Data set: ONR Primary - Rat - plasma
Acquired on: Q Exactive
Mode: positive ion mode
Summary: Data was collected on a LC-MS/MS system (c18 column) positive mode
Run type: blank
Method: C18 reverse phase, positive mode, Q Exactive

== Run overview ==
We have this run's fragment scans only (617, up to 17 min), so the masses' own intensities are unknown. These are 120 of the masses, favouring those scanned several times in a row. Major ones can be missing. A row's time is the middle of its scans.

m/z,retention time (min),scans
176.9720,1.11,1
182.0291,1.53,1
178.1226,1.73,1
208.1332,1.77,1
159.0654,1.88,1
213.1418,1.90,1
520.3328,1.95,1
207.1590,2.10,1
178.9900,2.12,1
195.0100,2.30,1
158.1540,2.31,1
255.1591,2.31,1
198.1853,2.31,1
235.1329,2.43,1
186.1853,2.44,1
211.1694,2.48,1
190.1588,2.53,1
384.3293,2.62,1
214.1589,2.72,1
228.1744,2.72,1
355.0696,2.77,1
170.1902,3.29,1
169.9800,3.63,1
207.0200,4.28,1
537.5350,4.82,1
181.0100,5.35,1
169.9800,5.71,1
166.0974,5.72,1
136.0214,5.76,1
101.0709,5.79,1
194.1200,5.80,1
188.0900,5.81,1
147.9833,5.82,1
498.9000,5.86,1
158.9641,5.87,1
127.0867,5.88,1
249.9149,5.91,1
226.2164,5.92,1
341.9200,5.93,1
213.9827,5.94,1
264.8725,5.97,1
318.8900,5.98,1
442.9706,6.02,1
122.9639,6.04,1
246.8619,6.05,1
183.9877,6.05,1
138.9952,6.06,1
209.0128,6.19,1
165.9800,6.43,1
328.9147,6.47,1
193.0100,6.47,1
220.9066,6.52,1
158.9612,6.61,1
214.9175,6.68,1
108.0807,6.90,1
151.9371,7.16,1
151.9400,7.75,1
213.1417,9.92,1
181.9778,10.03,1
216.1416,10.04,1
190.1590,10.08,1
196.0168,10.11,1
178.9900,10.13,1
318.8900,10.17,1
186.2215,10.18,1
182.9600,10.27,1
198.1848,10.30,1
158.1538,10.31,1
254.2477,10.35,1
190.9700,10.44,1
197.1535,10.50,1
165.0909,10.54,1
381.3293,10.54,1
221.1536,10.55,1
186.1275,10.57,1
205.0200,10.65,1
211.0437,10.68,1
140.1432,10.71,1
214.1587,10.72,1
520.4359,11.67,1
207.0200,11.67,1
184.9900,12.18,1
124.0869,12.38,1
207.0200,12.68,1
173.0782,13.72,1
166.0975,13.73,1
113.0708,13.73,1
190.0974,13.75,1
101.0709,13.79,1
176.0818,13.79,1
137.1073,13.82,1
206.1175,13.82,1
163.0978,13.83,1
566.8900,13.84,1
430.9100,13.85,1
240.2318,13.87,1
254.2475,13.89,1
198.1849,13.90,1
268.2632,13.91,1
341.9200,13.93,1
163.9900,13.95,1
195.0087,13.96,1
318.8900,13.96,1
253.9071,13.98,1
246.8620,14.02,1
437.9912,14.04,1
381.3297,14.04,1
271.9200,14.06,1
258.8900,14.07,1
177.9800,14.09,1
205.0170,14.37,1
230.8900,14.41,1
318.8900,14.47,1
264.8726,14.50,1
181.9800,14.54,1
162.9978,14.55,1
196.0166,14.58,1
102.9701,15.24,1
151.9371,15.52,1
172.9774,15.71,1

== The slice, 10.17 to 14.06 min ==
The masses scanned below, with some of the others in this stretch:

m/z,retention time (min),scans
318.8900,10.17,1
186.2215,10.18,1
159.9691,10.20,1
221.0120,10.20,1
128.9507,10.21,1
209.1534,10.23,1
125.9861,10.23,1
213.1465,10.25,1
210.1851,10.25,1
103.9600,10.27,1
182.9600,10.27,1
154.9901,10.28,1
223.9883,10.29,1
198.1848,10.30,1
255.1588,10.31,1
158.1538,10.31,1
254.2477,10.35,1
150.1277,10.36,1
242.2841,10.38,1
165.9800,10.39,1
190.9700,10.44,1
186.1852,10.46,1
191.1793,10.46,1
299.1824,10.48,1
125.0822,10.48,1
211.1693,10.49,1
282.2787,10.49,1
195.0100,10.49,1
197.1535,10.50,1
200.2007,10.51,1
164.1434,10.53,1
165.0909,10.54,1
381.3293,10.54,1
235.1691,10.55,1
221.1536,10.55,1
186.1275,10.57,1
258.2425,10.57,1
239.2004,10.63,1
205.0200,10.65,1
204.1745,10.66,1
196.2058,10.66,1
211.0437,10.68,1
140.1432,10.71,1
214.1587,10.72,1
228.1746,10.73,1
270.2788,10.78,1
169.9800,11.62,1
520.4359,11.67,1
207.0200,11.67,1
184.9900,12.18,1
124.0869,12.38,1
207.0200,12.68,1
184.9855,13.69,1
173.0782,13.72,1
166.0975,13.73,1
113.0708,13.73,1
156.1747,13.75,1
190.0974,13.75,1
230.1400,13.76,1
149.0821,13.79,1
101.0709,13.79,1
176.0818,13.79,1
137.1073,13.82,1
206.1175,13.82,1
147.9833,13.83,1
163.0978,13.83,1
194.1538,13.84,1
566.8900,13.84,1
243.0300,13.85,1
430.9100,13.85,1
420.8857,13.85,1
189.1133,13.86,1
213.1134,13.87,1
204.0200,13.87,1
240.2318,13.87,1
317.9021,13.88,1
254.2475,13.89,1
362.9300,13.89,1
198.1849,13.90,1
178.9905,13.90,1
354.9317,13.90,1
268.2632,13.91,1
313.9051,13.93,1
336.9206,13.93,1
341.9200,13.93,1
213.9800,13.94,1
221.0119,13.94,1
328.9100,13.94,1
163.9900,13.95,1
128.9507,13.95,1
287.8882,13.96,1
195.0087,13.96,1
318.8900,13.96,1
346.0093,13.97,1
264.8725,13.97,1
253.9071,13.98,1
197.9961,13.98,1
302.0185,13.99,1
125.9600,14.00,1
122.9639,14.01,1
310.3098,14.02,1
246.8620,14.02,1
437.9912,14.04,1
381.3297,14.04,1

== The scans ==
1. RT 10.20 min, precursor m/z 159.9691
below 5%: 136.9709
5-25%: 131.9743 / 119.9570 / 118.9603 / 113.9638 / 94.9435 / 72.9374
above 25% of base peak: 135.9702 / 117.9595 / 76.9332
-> Likely inorganic or metal-containing ion.

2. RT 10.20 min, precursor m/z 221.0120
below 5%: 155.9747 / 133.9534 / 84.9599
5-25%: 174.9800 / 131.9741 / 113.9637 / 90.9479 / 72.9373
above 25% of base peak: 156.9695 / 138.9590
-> Likely inorganic or metal-containing ion.

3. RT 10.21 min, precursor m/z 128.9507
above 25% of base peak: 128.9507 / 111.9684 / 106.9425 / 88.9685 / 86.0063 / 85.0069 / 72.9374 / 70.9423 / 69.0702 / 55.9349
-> Likely inorganic or metal-containing ion.

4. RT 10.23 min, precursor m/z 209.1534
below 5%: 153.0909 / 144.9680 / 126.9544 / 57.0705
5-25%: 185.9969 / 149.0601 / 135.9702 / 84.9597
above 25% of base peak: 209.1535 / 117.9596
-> Tentative composition C13H21O2+. Another ion of the same compound would help confirm this.

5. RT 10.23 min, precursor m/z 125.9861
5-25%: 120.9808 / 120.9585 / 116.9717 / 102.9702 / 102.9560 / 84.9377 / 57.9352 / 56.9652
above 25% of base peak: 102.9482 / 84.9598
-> Likely inorganic or metal-containing ion.

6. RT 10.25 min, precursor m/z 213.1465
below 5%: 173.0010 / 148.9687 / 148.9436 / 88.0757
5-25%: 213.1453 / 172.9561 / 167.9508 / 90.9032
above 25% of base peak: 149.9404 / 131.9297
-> Likely inorganic or metal-containing ion.

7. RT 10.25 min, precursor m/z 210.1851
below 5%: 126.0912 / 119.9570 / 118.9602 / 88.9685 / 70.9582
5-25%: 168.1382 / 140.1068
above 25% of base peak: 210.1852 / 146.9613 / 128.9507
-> Likely inorganic or metal-containing ion.

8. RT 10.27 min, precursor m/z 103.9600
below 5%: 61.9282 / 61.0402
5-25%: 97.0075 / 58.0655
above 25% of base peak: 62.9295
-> Likely inorganic or metal-containing ion.

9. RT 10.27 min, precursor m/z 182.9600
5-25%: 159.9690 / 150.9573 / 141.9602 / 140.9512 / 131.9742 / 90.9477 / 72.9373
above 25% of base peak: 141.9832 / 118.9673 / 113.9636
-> Likely inorganic or metal-containing ion.

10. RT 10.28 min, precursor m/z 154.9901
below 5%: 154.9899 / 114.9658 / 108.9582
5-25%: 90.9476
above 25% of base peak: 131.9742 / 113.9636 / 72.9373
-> Likely inorganic or metal-containing ion.

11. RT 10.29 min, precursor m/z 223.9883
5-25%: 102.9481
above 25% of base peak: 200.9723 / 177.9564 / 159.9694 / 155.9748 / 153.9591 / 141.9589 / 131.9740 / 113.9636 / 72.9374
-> Likely inorganic or metal-containing ion.

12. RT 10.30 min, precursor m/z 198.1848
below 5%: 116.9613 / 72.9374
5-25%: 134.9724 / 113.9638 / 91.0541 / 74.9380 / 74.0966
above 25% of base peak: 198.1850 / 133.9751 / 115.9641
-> Tentative composition C12H24NO+. The call may need more than this one scan. Some main peaks are unassigned, so the spectrum may be mixed.

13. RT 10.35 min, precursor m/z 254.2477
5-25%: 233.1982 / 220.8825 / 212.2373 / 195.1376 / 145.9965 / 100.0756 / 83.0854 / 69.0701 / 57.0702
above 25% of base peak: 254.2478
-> Ion formula C16H32NO+; adduct and structure open. A better scan would help confirm this.
Annotated peaks: 57.0702: C4H9+; 69.0701: C5H9+; 83.0854: C6H11+; 100.0756: C5H10NO+; 212.2373: C14H30N+; 254.2478: C16H32NO+ precursor

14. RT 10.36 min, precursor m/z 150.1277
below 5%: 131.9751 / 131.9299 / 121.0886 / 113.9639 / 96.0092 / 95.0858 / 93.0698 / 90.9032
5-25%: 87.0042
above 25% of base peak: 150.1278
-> Ion formula C10H16N+; adduct and structure open.

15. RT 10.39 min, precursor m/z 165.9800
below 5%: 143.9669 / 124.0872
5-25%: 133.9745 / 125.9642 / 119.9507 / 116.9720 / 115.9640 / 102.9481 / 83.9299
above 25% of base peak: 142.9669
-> Likely inorganic or metal-containing ion.

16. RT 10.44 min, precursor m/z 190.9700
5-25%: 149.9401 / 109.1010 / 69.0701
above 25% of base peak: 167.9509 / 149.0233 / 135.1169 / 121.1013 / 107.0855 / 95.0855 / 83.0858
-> Unknown.

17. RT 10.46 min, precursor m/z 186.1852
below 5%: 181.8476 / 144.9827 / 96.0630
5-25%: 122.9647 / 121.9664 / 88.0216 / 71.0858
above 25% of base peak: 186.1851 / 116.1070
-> Ion C11H24NO+, likely [M+H]+ of C11H23NO; structure open.

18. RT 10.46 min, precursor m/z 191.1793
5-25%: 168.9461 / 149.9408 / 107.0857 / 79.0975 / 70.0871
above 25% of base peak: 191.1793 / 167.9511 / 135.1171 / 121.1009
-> Tentative composition C14H23+. The call may need more than this one scan.
Annotated peaks: 107.0857: C8H11+; 121.1009: C9H13+; 135.1171: C10H15+; 191.1793: C14H23+ precursor

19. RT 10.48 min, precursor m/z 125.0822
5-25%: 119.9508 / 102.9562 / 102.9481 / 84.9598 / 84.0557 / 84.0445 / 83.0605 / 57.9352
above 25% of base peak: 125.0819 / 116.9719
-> Tentative composition C5H9N4+. The call may need more than this one scan.

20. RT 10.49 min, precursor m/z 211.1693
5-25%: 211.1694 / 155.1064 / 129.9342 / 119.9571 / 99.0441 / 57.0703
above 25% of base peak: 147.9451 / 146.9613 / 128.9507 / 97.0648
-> Tentative composition C13H23O2+. The call may need more than this one scan. Some main peaks are unassigned, so the spectrum may be mixed.

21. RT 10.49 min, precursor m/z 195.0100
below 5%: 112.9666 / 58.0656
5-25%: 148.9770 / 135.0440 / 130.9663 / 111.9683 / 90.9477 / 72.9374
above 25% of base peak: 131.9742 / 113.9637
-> Likely inorganic or metal-containing ion.

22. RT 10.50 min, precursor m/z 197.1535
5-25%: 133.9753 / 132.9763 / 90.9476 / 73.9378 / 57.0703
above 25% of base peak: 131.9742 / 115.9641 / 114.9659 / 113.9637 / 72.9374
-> Likely inorganic or metal-containing ion.

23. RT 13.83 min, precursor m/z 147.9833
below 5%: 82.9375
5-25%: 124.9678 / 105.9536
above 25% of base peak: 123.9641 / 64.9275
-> Likely inorganic or metal-containing ion.

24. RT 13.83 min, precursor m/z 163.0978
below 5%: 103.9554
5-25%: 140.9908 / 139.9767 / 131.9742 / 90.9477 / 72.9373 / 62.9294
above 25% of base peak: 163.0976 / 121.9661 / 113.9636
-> Tentative composition C8H11N4+. Another ion of the same compound would help confirm this. Some main peaks are unassigned, so the spectrum may be mixed.

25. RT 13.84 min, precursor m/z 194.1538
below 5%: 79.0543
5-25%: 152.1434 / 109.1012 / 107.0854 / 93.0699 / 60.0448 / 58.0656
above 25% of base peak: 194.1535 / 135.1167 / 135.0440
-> Ion C12H20NO+, likely [M+H]+ of C12H19NO; structure open.
Ranked candidates for C12H19NO [M+H]+: N-(1-adamantyl)acetamide, CC(=O)NC12CC3CC(CC(C3)C1)C2: 0.06; N-(4,7,7-trimethyl-3-bicyclo[4.1.0]hept-4-enyl)acetamide, CC(=O)NC1CC2C(C=C1C)C2(C)C: 0.04; none of these: 0.90
Annotated peaks: 58.0656: C3H8N+; 60.0448: C2H6NO+; 79.0543: C6H7+; 93.0699: C7H9+; 107.0854: C8H11+; 109.1012: C8H13+; 135.1167: C10H15+; 152.1434: C10H18N+; 194.1535: C12H20NO+ precursor

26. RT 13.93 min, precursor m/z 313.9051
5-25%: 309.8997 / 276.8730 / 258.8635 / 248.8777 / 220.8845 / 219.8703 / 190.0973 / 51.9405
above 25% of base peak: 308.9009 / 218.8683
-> Likely inorganic or metal-containing ion.

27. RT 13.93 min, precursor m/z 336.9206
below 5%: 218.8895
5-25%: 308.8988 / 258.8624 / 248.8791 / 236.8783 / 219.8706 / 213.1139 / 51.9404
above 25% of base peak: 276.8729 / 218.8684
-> Likely inorganic or metal-containing ion.

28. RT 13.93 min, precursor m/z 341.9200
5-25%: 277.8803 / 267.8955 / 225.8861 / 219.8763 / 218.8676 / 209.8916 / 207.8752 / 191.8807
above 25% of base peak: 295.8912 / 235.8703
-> Likely inorganic or metal-containing ion.

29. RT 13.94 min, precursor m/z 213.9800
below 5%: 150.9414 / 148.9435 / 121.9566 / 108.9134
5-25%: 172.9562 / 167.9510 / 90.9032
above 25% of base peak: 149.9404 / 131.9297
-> Likely inorganic or metal-containing ion.

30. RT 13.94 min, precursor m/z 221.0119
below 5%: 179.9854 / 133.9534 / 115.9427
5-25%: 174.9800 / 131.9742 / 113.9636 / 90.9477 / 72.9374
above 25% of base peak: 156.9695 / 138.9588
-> Likely inorganic or metal-containing ion.

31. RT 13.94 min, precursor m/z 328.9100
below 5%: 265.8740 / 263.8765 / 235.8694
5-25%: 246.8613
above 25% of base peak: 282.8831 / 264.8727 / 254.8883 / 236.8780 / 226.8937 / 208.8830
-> Likely inorganic or metal-containing ion.

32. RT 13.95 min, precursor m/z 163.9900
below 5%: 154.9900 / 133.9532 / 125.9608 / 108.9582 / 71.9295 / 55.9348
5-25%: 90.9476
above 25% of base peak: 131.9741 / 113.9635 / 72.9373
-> Likely inorganic or metal-containing ion.

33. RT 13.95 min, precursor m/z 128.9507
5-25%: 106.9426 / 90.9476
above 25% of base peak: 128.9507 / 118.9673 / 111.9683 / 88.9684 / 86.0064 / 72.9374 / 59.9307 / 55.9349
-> Likely inorganic or metal-containing ion.

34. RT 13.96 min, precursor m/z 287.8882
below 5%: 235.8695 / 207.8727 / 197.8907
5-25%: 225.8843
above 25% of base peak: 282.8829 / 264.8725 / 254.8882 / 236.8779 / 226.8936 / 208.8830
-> Likely inorganic or metal-containing ion.

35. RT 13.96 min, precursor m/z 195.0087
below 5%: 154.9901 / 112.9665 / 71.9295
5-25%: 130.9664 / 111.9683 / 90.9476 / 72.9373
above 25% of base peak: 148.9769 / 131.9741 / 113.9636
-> Likely inorganic or metal-containing ion.

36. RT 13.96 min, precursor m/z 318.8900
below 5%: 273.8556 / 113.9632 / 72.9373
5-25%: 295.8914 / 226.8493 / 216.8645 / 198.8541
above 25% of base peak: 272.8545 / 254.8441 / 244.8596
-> Likely inorganic or metal-containing ion.

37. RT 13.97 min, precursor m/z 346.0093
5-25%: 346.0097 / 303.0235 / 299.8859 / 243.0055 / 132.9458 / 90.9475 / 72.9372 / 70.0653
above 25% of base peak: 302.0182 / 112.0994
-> Likely iron adduct ion: FeC10H14N2O8+.

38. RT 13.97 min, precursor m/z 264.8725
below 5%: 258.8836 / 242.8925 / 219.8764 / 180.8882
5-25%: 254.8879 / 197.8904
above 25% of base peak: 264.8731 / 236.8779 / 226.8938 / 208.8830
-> Likely inorganic or metal-containing ion.

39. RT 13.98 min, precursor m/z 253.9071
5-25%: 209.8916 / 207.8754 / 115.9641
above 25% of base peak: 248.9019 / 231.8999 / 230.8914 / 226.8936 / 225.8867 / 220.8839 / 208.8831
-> Likely inorganic or metal-containing ion.

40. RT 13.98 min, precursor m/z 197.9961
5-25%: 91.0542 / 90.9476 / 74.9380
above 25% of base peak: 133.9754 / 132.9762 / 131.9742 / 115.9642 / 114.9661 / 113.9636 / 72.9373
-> Likely inorganic or metal-containing ion.

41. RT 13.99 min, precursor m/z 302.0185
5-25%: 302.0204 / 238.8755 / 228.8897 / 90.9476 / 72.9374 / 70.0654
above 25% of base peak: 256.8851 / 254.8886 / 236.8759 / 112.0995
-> Likely inorganic or metal-containing ion.

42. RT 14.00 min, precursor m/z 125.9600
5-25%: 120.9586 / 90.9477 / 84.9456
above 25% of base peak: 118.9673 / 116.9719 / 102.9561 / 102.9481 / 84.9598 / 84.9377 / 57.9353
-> Likely inorganic or metal-containing ion.

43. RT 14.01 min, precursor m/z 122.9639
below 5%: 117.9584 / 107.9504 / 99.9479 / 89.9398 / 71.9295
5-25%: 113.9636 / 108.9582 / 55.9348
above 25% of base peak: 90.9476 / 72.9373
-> Likely inorganic or metal-containing ion.

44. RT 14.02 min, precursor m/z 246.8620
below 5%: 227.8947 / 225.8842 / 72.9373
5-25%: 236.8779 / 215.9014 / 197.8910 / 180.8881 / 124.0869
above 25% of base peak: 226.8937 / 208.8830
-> Likely inorganic or metal-containing ion.

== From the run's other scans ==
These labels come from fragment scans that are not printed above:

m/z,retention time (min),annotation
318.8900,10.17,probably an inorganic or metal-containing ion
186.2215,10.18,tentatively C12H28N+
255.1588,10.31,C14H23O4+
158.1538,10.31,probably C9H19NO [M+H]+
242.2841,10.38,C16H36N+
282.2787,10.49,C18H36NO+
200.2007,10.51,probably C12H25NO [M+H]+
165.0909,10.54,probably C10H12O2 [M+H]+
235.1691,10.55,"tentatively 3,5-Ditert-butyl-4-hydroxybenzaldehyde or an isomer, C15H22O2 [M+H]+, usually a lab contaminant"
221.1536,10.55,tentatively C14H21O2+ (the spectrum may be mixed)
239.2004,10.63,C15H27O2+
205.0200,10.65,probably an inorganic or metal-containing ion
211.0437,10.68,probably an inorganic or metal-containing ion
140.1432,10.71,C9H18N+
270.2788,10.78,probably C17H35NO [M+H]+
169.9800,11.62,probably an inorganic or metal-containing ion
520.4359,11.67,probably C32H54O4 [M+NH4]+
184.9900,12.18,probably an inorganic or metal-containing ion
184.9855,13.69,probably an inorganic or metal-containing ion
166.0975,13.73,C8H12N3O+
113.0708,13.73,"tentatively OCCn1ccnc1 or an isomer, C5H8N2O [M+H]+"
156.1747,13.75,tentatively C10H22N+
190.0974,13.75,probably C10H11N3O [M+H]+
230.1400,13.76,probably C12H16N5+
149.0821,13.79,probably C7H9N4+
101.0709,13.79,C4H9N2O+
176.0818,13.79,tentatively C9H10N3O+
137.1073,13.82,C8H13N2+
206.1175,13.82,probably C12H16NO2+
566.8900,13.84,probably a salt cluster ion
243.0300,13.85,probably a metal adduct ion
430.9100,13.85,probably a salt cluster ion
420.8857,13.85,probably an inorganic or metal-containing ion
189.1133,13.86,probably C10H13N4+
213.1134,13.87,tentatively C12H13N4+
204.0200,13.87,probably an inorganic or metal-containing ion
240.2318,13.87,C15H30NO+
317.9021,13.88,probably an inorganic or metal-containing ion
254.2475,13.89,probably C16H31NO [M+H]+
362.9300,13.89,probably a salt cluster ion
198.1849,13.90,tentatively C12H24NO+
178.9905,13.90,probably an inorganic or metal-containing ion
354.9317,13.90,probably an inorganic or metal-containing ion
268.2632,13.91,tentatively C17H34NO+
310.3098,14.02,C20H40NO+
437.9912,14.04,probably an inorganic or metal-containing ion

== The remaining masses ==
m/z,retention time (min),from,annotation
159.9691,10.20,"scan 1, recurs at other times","probably an inorganic or metal-containing ion (perhaps background, or a peak's tail)"
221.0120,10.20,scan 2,probably an inorganic or metal-containing ion
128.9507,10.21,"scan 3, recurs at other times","probably an inorganic or metal-containing ion (perhaps background, or a peak's tail)"
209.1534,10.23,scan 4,tentatively C13H21O2+
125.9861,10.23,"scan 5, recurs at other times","probably an inorganic or metal-containing ion (perhaps background, or a peak's tail)"
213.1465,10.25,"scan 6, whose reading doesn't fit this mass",unlabelled
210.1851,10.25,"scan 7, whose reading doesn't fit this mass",unlabelled
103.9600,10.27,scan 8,probably an inorganic or metal-containing ion
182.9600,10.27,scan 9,probably an inorganic or metal-containing ion
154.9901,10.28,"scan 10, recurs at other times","probably an inorganic or metal-containing ion (perhaps background, or a peak's tail)"
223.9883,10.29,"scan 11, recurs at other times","probably an inorganic or metal-containing ion (perhaps background, or a peak's tail)"
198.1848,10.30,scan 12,tentatively C12H24NO+ (the spectrum may be mixed)
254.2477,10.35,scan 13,probably C16H32NO+
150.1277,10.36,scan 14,probably C10H16N+
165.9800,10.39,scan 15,probably an inorganic or metal-containing ion
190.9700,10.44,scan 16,unlabelled
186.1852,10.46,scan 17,probably C11H23NO [M+H]+
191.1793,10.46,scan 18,tentatively C14H23+
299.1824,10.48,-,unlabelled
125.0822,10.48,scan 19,tentatively C5H9N4+
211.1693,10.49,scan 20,tentatively C13H23O2+ (the spectrum may be mixed)
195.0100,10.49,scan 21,probably an inorganic or metal-containing ion
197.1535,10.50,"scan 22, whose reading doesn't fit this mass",unlabelled
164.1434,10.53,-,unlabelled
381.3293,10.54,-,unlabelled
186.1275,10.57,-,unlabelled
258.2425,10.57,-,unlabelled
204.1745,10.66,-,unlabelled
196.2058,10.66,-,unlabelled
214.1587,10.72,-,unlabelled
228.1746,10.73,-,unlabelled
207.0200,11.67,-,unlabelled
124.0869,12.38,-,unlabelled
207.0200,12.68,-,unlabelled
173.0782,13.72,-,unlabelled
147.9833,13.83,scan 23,probably an inorganic or metal-containing ion
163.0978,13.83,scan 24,tentatively C8H11N4+ (the spectrum may be mixed)
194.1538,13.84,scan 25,probably C12H19NO [M+H]+
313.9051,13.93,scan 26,probably an inorganic or metal-containing ion
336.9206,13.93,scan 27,probably an inorganic or metal-containing ion
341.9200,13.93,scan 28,probably an inorganic or metal-containing ion
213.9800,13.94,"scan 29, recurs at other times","probably an inorganic or metal-containing ion (perhaps background, or a peak's tail)"
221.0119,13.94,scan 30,probably an inorganic or metal-containing ion
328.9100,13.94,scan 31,probably an inorganic or metal-containing ion
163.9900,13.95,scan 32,probably an inorganic or metal-containing ion
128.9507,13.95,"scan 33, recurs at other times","probably an inorganic or metal-containing ion (perhaps background, or a peak's tail)"
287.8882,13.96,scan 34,probably an inorganic or metal-containing ion
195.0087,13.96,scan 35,probably an inorganic or metal-containing ion
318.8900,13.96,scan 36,probably an inorganic or metal-containing ion
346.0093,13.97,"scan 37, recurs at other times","probably an iron adduct ion (perhaps background, or a peak's tail)"
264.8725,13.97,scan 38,probably an inorganic or metal-containing ion
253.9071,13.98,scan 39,probably an inorganic or metal-containing ion
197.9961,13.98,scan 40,probably an inorganic or metal-containing ion
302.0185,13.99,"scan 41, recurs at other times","probably an inorganic or metal-containing ion (perhaps background, or a peak's tail)"
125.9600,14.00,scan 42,probably an inorganic or metal-containing ion
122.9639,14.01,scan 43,probably an inorganic or metal-containing ion
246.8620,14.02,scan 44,probably an inorganic or metal-containing ion
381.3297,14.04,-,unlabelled